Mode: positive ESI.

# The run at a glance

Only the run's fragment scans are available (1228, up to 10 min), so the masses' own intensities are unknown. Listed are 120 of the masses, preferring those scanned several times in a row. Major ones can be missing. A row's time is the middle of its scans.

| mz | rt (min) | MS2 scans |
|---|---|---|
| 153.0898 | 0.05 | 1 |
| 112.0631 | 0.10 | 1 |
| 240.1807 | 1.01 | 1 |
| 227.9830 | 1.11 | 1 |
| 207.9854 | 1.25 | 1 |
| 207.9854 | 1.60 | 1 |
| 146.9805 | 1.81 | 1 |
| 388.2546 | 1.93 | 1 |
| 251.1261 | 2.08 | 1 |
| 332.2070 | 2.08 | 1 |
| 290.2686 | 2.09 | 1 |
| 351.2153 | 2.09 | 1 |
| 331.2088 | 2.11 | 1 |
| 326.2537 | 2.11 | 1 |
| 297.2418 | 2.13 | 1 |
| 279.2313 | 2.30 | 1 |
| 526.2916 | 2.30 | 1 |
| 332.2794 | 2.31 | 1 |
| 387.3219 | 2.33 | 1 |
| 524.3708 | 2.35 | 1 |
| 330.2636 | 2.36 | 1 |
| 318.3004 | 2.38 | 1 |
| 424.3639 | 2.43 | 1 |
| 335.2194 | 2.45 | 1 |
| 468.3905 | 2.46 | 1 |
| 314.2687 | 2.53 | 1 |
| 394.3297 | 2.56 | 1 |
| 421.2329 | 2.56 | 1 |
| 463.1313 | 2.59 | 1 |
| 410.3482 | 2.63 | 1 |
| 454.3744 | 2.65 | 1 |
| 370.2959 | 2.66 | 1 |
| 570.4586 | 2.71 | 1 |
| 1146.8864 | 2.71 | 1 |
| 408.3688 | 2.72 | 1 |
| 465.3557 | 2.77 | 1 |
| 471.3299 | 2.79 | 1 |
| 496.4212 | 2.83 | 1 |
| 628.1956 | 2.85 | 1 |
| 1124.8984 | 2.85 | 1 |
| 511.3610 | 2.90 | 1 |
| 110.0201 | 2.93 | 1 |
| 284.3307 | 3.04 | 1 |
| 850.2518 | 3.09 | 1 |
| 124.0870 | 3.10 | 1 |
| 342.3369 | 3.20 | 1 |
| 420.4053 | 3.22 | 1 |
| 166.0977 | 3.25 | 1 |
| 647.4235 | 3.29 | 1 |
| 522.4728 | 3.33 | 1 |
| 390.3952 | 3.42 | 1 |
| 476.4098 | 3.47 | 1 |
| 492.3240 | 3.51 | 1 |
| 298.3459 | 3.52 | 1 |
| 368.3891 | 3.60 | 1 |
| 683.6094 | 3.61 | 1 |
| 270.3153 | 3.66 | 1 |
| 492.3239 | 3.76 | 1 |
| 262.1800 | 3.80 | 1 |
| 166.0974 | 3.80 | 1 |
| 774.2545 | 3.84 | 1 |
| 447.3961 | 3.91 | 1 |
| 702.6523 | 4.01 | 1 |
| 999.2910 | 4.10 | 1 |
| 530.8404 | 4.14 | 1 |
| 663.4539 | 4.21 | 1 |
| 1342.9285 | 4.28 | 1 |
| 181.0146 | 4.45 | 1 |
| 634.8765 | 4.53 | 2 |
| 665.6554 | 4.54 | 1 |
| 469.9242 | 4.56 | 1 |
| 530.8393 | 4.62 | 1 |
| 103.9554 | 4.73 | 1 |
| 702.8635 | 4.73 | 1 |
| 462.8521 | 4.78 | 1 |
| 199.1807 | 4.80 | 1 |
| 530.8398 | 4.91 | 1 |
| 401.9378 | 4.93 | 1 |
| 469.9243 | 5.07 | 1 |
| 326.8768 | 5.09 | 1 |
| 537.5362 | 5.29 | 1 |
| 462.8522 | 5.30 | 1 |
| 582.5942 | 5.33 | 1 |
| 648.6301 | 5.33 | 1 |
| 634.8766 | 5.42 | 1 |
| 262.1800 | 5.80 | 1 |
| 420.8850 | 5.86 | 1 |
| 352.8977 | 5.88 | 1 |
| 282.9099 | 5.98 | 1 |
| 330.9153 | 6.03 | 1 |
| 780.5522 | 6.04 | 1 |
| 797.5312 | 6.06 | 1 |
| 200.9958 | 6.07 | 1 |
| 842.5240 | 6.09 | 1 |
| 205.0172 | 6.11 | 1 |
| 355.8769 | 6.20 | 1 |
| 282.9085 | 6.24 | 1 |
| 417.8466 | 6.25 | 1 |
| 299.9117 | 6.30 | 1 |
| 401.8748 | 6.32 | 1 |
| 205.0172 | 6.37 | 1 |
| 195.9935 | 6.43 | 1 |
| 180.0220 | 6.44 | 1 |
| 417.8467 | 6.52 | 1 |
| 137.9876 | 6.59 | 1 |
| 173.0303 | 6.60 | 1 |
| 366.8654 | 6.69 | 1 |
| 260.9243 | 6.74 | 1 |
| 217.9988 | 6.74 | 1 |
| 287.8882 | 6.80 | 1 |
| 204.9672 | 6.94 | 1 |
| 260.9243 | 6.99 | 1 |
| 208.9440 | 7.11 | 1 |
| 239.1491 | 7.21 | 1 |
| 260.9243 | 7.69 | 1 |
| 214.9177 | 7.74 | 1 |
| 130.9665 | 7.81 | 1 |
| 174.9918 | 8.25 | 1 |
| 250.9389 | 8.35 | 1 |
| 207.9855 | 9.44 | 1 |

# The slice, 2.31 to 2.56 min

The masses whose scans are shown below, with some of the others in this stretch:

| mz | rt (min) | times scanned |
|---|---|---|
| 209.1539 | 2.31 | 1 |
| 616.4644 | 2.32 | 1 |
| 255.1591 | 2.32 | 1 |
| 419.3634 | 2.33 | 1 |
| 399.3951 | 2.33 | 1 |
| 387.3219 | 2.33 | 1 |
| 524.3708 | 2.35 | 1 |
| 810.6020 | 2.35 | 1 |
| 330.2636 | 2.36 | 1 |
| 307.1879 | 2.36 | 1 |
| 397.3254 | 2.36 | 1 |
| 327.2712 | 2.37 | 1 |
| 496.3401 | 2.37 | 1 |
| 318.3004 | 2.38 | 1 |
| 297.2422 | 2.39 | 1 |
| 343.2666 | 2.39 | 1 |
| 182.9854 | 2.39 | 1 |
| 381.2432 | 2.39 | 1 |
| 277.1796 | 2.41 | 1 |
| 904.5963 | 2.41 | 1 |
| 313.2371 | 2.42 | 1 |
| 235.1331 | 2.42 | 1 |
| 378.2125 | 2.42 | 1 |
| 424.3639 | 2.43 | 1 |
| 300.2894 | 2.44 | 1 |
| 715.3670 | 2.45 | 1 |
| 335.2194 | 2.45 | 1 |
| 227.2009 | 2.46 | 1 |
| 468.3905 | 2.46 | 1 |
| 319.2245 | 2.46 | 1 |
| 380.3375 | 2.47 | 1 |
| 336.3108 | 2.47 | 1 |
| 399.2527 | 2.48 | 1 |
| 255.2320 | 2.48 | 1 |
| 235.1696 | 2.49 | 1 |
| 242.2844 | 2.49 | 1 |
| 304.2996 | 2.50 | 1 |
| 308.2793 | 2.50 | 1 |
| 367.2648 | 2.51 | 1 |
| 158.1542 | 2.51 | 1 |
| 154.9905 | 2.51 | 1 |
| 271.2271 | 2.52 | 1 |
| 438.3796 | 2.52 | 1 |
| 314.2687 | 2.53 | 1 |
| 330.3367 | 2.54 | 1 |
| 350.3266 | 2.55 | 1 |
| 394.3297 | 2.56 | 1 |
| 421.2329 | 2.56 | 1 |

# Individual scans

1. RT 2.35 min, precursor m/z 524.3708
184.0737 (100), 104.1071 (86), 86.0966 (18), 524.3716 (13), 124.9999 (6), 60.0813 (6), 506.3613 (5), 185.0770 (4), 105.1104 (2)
Level 3: LPC 18:0 | C26H54NO7P | [M+H]+. The spectrum gives chain length, not branching or attachment site.
Peak formulas, by exact mass: 60.0813 = C3H10N+; 86.0966 = C5H12N+; 104.1071 = C5H14NO+; 124.9999 = C2H6O4P+; 184.0737 = C5H15NO4P+; 506.3613 = C26H53NO6P+; 524.3716 = C26H55NO7P+ precursor

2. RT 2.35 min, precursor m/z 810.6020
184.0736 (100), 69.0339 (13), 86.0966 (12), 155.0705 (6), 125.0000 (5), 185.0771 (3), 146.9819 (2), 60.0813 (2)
C46H85NO8P+; most likely C46H84NO8P as [M+H]+. No structure assigned. Class: Glycerophospholipids.
Peak formulas, by exact mass: 69.0339 = C4H5O+; 86.0966 = C5H12N+; 125.0000 = C2H6O4P+; 155.0705 = C8H11O3+; 184.0736 = C5H15NO4P+

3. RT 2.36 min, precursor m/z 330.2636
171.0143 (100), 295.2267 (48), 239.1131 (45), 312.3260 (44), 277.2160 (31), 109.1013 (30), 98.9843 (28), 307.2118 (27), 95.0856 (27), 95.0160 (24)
C18H36NO4+; most likely C18H32O4 as [M+NH4]+. No structure assigned.
Peak formulas, by exact mass: 95.0856 = C7H11+; 109.1013 = C8H13+; 277.2160 = C18H29O2+; 295.2267 = C18H31O3+

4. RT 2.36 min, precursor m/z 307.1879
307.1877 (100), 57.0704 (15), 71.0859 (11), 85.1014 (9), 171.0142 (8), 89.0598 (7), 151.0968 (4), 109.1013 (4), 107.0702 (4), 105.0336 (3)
Ion formula probably C16H28NaO4+.
Peak formulas, by exact mass: 57.0704 = C4H9+; 71.0859 = C5H11+; 85.1014 = C6H13+; 105.0336 = C7H5O+; 107.0702 = C4H11O3+; 109.1013 = C8H13+; 151.0968 = C6H15O4+; 307.1877 = C16H28NaO4+ precursor

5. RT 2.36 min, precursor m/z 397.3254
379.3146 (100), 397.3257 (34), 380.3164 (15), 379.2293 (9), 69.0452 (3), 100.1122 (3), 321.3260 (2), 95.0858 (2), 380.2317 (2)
Losses from the precursor: H2O to 379.3146. Ranked ion formulas (unconfirmed): C23H45N2OS+, score 0.28. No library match.

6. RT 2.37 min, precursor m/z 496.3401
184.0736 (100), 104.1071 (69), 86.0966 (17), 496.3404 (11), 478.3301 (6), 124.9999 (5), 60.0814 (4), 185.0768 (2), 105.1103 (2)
LPC 16:0, C24H50NO7P, [M+H]+; lysophosphatidylcholine by its class-specific fragments. Branching and the place of the chain on the backbone are not determined.
Peak formulas, by exact mass: 60.0814 = C3H10N+; 86.0966 = C5H12N+; 104.1071 = C5H14NO+; 124.9999 = C2H6O4P+; 184.0736 = C5H15NO4P+; 478.3301 = C24H49NO6P+; 496.3404 = C24H51NO7P+ precursor

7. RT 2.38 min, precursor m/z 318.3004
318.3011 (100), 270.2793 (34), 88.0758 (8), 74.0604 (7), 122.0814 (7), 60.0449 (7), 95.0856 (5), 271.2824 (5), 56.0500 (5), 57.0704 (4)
Tentatively N,N-bis(2-hydroxyethyl)tetradecan-1-amine oxide, CCCCCCCCCCCCCC[N+]([O-])(CCO)CCO or a related isomer (C18H39NO3, [M+H]+).
Peak formulas, by exact mass: 56.0500 = C3H6N+; 57.0704 = C4H9+; 60.0449 = C2H6NO+; 74.0604 = C3H8NO+; 88.0758 = C4H10NO+; 95.0856 = C7H11+; 122.0814 = C4H12NO3+; 270.2793 = C17H36NO+; 318.3011 = C18H40NO3+ precursor

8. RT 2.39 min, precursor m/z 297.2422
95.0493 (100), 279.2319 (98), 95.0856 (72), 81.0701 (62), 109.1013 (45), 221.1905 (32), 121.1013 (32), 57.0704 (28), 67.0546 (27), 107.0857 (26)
Composition C18H33O3+; not identified further.
Peak formulas, by exact mass: 57.0704 = C4H9+; 67.0546 = C5H7+; 81.0701 = C6H9+; 95.0493 = C6H7O+; 95.0856 = C7H11+; 107.0857 = C8H11+; 109.1013 = C8H13+; 121.1013 = C9H13+; 221.1905 = C15H25O+; 279.2319 = C18H31O2+

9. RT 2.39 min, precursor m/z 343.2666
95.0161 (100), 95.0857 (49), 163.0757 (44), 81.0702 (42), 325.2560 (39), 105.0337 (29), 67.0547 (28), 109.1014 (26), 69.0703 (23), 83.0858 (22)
C20H39O2S+; most likely C20H38O2S as [M+H]+. No structure assigned. A better scan would help confirm this.
Ranked candidates for C20H38O2S [M+H]+: CCCCCC=CCC=CCCCCCCCCS(=O)CCO (in silico), p=0.11; something else, p=0.89
Peak formulas, by exact mass: 67.0547 = C5H7+; 69.0703 = C5H9+; 81.0702 = C6H9+; 83.0858 = C6H11+; 95.0161 = C2H7O2S+; 95.0857 = C7H11+; 109.1014 = C8H13+; 325.2560 = C20H37OS+

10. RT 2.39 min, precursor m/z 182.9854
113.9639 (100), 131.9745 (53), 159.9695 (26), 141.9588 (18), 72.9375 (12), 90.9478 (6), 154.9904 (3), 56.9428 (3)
Likely inorganic or metal-containing ion.

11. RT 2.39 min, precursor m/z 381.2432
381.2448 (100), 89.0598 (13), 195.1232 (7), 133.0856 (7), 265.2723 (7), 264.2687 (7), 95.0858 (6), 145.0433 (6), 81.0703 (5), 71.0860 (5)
Ion formula probably C25H33O3+.
Peak formulas, by exact mass: 71.0860 = C5H11+; 81.0703 = C6H9+; 95.0858 = C7H11+; 381.2448 = C25H33O3+ precursor

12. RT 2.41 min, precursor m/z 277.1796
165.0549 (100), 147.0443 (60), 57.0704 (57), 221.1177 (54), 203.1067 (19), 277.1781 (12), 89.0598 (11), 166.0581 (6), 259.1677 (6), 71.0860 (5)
Composition C17H25O3+; not identified further. Class: Cinnamic acids and derivatives.
Peak formulas, by exact mass: 57.0704 = C4H9+; 71.0860 = C5H11+; 147.0443 = C9H7O2+; 165.0549 = C9H9O3+; 203.1067 = C13H15O2+; 221.1177 = C13H17O3+; 277.1781 = C17H25O3+ precursor

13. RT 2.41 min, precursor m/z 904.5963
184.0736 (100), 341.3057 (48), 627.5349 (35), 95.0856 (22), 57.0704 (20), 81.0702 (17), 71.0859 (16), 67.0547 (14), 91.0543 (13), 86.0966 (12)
Ion formula probably C47H87NO13P+.
Peak formulas, by exact mass: 57.0704 = C4H9+; 67.0547 = C5H7+; 71.0859 = C5H11+; 81.0702 = C6H9+; 86.0966 = C5H12N+; 91.0543 = C7H7+; 95.0856 = C7H11+; 184.0736 = C5H15NO4P+; 341.3057 = C21H41O3+; 627.5349 = C41H71O4+

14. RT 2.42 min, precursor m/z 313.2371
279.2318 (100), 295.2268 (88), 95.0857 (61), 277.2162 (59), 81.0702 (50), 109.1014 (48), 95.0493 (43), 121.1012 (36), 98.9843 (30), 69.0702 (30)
Elutes with scan 3, and together they fit one molecule, C18H32O4, as [M+NH4]+ there and [M+H]+ here. That would make the ion C18H33O4+.
Peak formulas, by exact mass: 69.0702 = C5H9+; 81.0702 = C6H9+; 95.0857 = C7H11+; 109.1014 = C8H13+; 121.1012 = C9H13+; 277.2162 = C18H29O2+; 295.2268 = C18H31O3+

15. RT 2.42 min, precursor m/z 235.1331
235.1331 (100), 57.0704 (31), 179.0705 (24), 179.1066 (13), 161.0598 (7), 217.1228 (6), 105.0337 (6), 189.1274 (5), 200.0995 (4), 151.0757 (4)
Composition C14H19O3+; not identified further.
Peak formulas, by exact mass: 57.0704 = C4H9+; 105.0337 = C7H5O+; 151.0757 = C9H11O2+; 161.0598 = C10H9O2+; 179.0705 = C10H11O3+; 179.1066 = C11H15O2+; 189.1274 = C13H17O+; 217.1228 = C14H17O2+; 235.1331 = C14H19O3+ precursor

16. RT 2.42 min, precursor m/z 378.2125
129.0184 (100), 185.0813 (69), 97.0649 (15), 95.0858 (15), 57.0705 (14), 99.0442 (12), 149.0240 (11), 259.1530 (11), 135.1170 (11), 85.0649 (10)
Ion formula probably C17H32NO8+.
Peak formulas, by exact mass: 57.0705 = C4H9+; 85.0649 = C5H9O+; 95.0858 = C7H11+; 97.0649 = C6H9O+; 99.0442 = C5H7O2+; 129.0184 = C5H5O4+; 135.1170 = C10H15+; 149.0240 = C8H5O3+; 185.0813 = C9H13O4+; 259.1530 = C13H23O5+

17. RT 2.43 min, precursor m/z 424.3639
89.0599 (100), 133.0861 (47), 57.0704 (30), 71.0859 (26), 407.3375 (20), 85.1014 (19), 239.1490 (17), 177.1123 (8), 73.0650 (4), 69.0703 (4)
Tentatively Laureth-5, CCCCCCCCCCCCOCCOCCOCCOCCOCCO or a related isomer (C22H46O6, [M+NH4]+). Class: Organooxygen compounds.
Peak formulas, by exact mass: 57.0704 = C4H9+; 69.0703 = C5H9+; 71.0859 = C5H11+; 73.0650 = C4H9O+; 85.1014 = C6H13+; 239.1490 = C10H23O6+; 407.3375 = C22H47O6+

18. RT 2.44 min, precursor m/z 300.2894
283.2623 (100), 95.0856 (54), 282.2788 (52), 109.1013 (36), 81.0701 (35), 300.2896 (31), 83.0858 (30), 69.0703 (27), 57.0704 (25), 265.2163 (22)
Appears at about the same time as scan 7, and together they fit one molecule, C18H39NO3, as [M+H]+ there and [M+H-H2O]+ here. That would make the ion C18H38NO2+.
Ranked candidates for C18H37NO2 [M+H]+: Palmitoylethanolamide, CCCCCCCCCCCCCCCC(=O)NCCO, p=0.17; N-(3-hydroxypropyl)pentadecanamide, CCCCCCCCCCCCCCC(=O)NCCCO, p=0.05; something else, p=0.78
Peak formulas, by exact mass: 57.0704 = C4H9+; 69.0703 = C5H9+; 81.0701 = C6H9+; 83.0858 = C6H11+; 95.0856 = C7H11+; 109.1013 = C8H13+; 282.2788 = C18H36NO+; 283.2623 = C18H35O2+; 300.2896 = C18H38NO2+ precursor

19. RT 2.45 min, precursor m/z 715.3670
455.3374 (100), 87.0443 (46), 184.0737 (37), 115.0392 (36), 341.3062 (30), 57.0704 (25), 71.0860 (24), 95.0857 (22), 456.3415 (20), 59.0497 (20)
Ranked ion formulas (unconfirmed): C39H55O12+, score 0.20. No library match.

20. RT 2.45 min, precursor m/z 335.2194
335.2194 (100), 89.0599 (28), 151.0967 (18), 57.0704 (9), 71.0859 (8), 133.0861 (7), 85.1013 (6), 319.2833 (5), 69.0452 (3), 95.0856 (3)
Composition C18H32NaO4+; not identified further. Another ion of the same compound would help confirm this.
Peak formulas, by exact mass: 57.0704 = C4H9+; 71.0859 = C5H11+; 85.1013 = C6H13+; 95.0856 = C7H11+; 151.0967 = C6H15O4+; 335.2194 = C18H32NaO4+ precursor

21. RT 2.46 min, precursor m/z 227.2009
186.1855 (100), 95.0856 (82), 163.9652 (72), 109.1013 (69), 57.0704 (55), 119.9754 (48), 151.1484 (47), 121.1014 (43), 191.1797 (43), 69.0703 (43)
C14H27O2+; most likely C14H26O2 as [M+H]+. No structure assigned.
Peak formulas, by exact mass: 57.0704 = C4H9+; 69.0703 = C5H9+; 95.0856 = C7H11+; 109.1013 = C8H13+; 121.1014 = C9H13+; 151.1484 = C11H19+; 191.1797 = C14H23+

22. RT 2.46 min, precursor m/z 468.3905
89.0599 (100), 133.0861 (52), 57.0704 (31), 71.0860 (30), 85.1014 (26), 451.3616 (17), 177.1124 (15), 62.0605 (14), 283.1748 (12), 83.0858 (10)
Tentatively Hexaethylene glycol monododecyl ether, CCCCCCCCCCCCOCCOCCOCCOCCOCCOCCO or a related isomer (C24H50O7, [M+NH4]+). Class: Organooxygen compounds.
Ranked candidates for C24H50O7 [M+NH4]+: Hexaethylene glycol monododecyl ether, CCCCCCCCCCCCOCCOCCOCCOCCOCCOCCO, p=0.34; something else, p=0.66
Peak formulas, by exact mass: 57.0704 = C4H9+; 71.0860 = C5H11+; 83.0858 = C6H11+; 85.1014 = C6H13+; 283.1748 = C12H27O7+; 451.3616 = C24H51O7+

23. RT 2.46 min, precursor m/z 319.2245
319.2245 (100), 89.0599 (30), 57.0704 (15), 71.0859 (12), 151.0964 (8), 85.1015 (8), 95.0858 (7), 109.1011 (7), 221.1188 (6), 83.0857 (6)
Ion formula probably C18H32NaO3+. Another ion of the same compound would help confirm this.
Peak formulas, by exact mass: 57.0704 = C4H9+; 71.0859 = C5H11+; 83.0857 = C6H11+; 85.1015 = C6H13+; 95.0858 = C7H11+; 109.1011 = C8H13+; 319.2245 = C18H32NaO3+ precursor

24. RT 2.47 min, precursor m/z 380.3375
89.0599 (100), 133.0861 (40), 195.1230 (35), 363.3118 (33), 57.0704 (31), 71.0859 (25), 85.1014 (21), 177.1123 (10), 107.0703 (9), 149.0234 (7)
Likely 3,6,9,12-Tetraoxatetracosan-1-ol, CCCCCCCCCCCCOCCOCCOCCOCCO or a close isomer (C20H42O5, [M+NH4]+). Class: Organooxygen compounds.
Peak formulas, by exact mass: 57.0704 = C4H9+; 71.0859 = C5H11+; 85.1014 = C6H13+; 107.0703 = C4H11O3+; 195.1230 = C8H19O5+; 363.3118 = C20H43O5+

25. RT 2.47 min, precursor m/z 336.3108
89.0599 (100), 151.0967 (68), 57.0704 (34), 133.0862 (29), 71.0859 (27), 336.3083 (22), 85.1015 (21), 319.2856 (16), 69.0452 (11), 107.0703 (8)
Triethylene Glycol Monododecyl Ether, CCCCCCCCCCCCOCCOCCOCCO or a close isomer (C18H38O4, [M+NH4]+). Class: Organooxygen compounds.
Ranked candidates for C18H38O4 [M+NH4]+: Triethylene Glycol Monododecyl Ether, CCCCCCCCCCCCOCCOCCOCCO, p=0.39; 2-[2-[2-(10-methylundecoxy)ethoxy]ethoxy]ethanol, CC(C)CCCCCCCCCOCCOCCOCCO, p=0.03; something else, p=0.58
Peak formulas, by exact mass: 57.0704 = C4H9+; 71.0859 = C5H11+; 85.1015 = C6H13+; 107.0703 = C4H11O3+; 151.0967 = C6H15O4+; 319.2856 = C18H39O4+; 336.3083 = C18H42NO4+ precursor

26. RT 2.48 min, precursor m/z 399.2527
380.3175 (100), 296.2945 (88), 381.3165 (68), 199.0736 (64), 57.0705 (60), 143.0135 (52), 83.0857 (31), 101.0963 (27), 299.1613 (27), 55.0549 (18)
Likely Tri(butoxyethyl)phosphate, CCCCOCCOP(=O)(OCCOCCCC)OCCOCCCC (C18H39O7P, [M+H]+).

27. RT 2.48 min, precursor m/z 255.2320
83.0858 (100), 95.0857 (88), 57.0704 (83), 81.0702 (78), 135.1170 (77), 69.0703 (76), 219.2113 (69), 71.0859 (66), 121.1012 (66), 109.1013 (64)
Composition C16H31O2+; not identified further. Class: Fatty Acyls.
Peak formulas, by exact mass: 57.0704 = C4H9+; 69.0703 = C5H9+; 71.0859 = C5H11+; 81.0702 = C6H9+; 83.0858 = C6H11+; 95.0857 = C7H11+; 109.1013 = C8H13+; 121.1012 = C9H13+; 135.1170 = C10H15+; 219.2113 = C16H27+

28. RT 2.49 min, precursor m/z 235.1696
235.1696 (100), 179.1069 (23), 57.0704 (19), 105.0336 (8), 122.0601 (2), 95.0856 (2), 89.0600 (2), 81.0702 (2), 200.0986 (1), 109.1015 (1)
Composition C15H23O2+; not identified further.
Peak formulas, by exact mass: 57.0704 = C4H9+; 81.0702 = C6H9+; 95.0856 = C7H11+; 105.0336 = C7H5O+; 109.1015 = C8H13+; 179.1069 = C11H15O2+; 235.1696 = C15H23O2+ precursor

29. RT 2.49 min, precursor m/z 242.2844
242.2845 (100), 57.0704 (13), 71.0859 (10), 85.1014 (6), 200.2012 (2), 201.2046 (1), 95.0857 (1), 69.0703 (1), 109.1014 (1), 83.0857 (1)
Composition C16H36N+; not identified further. Class: Organonitrogen compounds.
Peak formulas, by exact mass: 57.0704 = C4H9+; 69.0703 = C5H9+; 71.0859 = C5H11+; 83.0857 = C6H11+; 85.1014 = C6H13+; 242.2845 = C16H36N+ precursor

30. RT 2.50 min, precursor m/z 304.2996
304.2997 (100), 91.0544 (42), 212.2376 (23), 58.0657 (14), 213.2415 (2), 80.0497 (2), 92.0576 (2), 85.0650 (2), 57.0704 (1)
Benzododecinium, CCCCCCCCCCCC[N+](C)(C)Cc1ccccc1 or a close isomer (C21H38N, [M]+). Class: Benzene and substituted derivatives.
Peak formulas, by exact mass: 58.0657 = C3H8N+; 80.0497 = C5H6N+; 91.0544 = C7H7+; 212.2376 = C14H30N+; 304.2997 = C21H38N+ precursor

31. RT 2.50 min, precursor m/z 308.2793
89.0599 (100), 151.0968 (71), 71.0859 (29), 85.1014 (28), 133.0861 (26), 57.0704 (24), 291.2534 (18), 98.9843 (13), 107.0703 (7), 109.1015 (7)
C16H38NO4+; most likely C16H34O4 as [M+NH4]+. No structure assigned. Class: Organooxygen compounds.
Ranked candidates for C16H34O4 [M+NH4]+: 2-[2-(2-decoxyethoxy)ethoxy]ethanol, CCCCCCCCCCOCCOCCOCCO, p=0.49; 2-[2-[2-(8-methylnonoxy)ethoxy]ethoxy]ethanol, CC(C)CCCCCCCOCCOCCOCCO, p=0.14; 2-[2-[2-(3-methylnonoxy)ethoxy]ethoxy]ethanol, CCCCCCC(C)CCOCCOCCOCCO, p=0.06; 2-[2-[2-(7-methylnonoxy)ethoxy]ethoxy]ethanol, CCC(C)CCCCCCOCCOCCOCCO, p=0.04; something else, p=0.27
Peak formulas, by exact mass: 57.0704 = C4H9+; 71.0859 = C5H11+; 85.1014 = C6H13+; 107.0703 = C4H11O3+; 109.1015 = C8H13+; 151.0968 = C6H15O4+; 291.2534 = C16H35O4+

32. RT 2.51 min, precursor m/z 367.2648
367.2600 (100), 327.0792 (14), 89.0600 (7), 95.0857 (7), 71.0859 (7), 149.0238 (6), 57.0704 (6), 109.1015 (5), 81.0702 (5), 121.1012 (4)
No confident formula. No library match.

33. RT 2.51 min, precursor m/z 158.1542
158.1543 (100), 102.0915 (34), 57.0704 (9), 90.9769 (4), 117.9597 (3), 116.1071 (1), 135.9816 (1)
C9H20NO+; most likely C9H19NO as [M+H]+. No structure assigned.
Peak formulas, by exact mass: 57.0704 = C4H9+; 102.0915 = C5H12NO+; 158.1543 = C9H20NO+ precursor

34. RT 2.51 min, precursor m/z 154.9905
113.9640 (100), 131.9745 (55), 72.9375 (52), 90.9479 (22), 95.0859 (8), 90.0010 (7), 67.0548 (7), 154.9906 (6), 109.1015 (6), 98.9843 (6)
Likely inorganic or metal-containing ion.

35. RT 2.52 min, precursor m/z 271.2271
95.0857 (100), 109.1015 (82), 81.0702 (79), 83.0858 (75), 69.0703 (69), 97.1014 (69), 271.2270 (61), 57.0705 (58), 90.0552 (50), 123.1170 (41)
C16H31O3+; most likely C16H30O3 as [M+H]+. No structure assigned. Class: Fatty Acyls.
Peak formulas, by exact mass: 57.0705 = C4H9+; 69.0703 = C5H9+; 81.0702 = C6H9+; 83.0858 = C6H11+; 95.0857 = C7H11+; 97.1014 = C7H13+; 109.1015 = C8H13+; 123.1170 = C9H15+; 271.2270 = C16H31O3+ precursor

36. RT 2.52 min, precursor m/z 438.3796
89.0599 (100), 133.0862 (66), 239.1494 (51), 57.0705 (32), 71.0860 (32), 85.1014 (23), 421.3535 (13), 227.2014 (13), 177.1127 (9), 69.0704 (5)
C23H52NO6+; most likely C23H48O6 as [M+NH4]+. No structure assigned. Class: Organooxygen compounds.
Peak formulas, by exact mass: 57.0705 = C4H9+; 69.0704 = C5H9+; 71.0860 = C5H11+; 85.1014 = C6H13+; 227.2014 = C14H27O2+; 239.1494 = C10H23O6+; 421.3535 = C23H49O6+

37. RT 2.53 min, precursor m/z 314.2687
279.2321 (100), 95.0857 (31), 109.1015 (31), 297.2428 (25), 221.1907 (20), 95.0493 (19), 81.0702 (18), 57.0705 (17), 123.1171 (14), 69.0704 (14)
Composition C18H36NO3+; not identified further.
Peak formulas, by exact mass: 57.0705 = C4H9+; 69.0704 = C5H9+; 81.0702 = C6H9+; 95.0493 = C6H7O+; 95.0857 = C7H11+; 109.1015 = C8H13+; 123.1171 = C9H15+; 221.1907 = C15H25O+; 279.2321 = C18H31O2+; 297.2428 = C18H33O3+

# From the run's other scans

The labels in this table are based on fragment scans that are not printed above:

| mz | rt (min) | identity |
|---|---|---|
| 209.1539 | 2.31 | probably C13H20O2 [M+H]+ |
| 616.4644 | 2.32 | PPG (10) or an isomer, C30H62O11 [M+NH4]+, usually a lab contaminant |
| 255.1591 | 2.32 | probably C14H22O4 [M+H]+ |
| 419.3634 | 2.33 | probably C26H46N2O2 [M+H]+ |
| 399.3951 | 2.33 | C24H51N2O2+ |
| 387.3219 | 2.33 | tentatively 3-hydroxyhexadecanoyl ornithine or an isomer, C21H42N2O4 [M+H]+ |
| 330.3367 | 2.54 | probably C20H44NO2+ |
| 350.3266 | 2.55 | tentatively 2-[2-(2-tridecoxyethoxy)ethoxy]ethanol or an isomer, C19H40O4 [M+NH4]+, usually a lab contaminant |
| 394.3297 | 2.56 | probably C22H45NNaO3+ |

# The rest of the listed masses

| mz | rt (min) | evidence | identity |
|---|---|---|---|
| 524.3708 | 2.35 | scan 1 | LPC 18:0, C26H54NO7P [M+H]+ |
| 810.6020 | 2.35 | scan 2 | probably C46H84NO8P [M+H]+ |
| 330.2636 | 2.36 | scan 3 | probably C18H32O4 [M+NH4]+ |
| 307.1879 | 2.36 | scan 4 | tentatively C16H28NaO4+ |
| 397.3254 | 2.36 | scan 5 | unknown |
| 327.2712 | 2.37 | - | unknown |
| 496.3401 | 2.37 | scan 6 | LPC 16:0, C24H50NO7P [M+H]+ |
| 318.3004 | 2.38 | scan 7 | tentatively N,N-bis(2-hydroxyethyl)tetradecan-1-amine oxide or an isomer, C18H39NO3 [M+H]+, usually a lab contaminant |
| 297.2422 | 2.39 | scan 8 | C18H33O3+ |
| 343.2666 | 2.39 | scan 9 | probably C20H38O2S [M+H]+ |
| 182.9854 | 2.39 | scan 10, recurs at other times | probably an inorganic or metal-containing ion (perhaps background, or a peak's tail) |
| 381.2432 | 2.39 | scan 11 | tentatively C25H33O3+ |
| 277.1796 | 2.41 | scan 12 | C17H25O3+ |
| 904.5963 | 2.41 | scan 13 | tentatively C47H87NO13P+ |
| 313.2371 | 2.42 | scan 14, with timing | C18H33O4+, though it may just be [M+Na]+ of the molecule that gives 308.2793 (C16H34O4) |
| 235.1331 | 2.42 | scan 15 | C14H19O3+ |
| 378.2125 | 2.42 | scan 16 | tentatively C17H32NO8+ |
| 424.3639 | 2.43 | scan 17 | tentatively Laureth-5 or an isomer, C22H46O6 [M+NH4]+, usually a lab contaminant |
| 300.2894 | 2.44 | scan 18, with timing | probably [M+H-H2O]+ of the molecule that gives 318.3004 (C18H39NO3), usually a lab contaminant |
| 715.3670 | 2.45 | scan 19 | unknown |
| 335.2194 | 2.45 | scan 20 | probably C18H32NaO4+ |
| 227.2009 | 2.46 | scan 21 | probably C14H26O2 [M+H]+ |
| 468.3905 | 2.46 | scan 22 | tentatively Hexaethylene glycol monododecyl ether or an isomer, C24H50O7 [M+NH4]+, usually a lab contaminant |
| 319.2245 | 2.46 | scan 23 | tentatively C18H32NaO3+ |
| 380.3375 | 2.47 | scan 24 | likely 3,6,9,12-Tetraoxatetracosan-1-ol or an isomer, C20H42O5 [M+NH4]+, usually a lab contaminant |
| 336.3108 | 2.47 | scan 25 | Triethylene Glycol Monododecyl Ether or an isomer, C18H38O4 [M+NH4]+, usually a lab contaminant |
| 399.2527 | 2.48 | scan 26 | likely Tri(butoxyethyl)phosphate, C18H39O7P [M+H]+, usually a lab contaminant |
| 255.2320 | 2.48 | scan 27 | C16H31O2+ |
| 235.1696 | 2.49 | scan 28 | C15H23O2+ |
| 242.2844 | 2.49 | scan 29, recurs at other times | C16H36N+ (perhaps background, or a peak's tail) |
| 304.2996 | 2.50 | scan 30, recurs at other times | Benzododecinium or an isomer, C21H38N [M]+, usually a lab contaminant (perhaps background, or a peak's tail) |
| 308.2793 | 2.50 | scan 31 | probably C16H34O4 [M+NH4]+ |
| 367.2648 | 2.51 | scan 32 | unknown |
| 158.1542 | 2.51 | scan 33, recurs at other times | probably C9H19NO [M+H]+ (perhaps background, or a peak's tail) |
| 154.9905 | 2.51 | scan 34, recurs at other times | probably an inorganic or metal-containing ion (perhaps background, or a peak's tail) |
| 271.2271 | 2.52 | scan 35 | probably C16H30O3 [M+H]+ |
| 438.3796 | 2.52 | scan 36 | probably C23H48O6 [M+NH4]+, in a PEG-type series, so probably a contaminant |
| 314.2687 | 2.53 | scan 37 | C18H36NO3+ |
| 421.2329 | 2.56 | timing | probably [M+Na]+ of the molecule that gives 399.2527 (likely Tri(butoxyethyl)phosphate), usually a lab contaminant |

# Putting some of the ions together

- At 2.38 min, 2 masses probably come from one molecule, tentatively N,N-bis(2-hydroxyethyl)tetradecan-1-amine oxide or an isomer (C18H39NO3), usually a lab contaminant: 318.3004 [M+H]+ and 300.2894 [M+H-H2O]+.
- At 2.48 min, 2 masses probably come from one molecule, likely Tri(butoxyethyl)phosphate (C18H39O7P), usually a lab contaminant: 399.2527 [M+H]+ and 421.2329 [M+Na]+.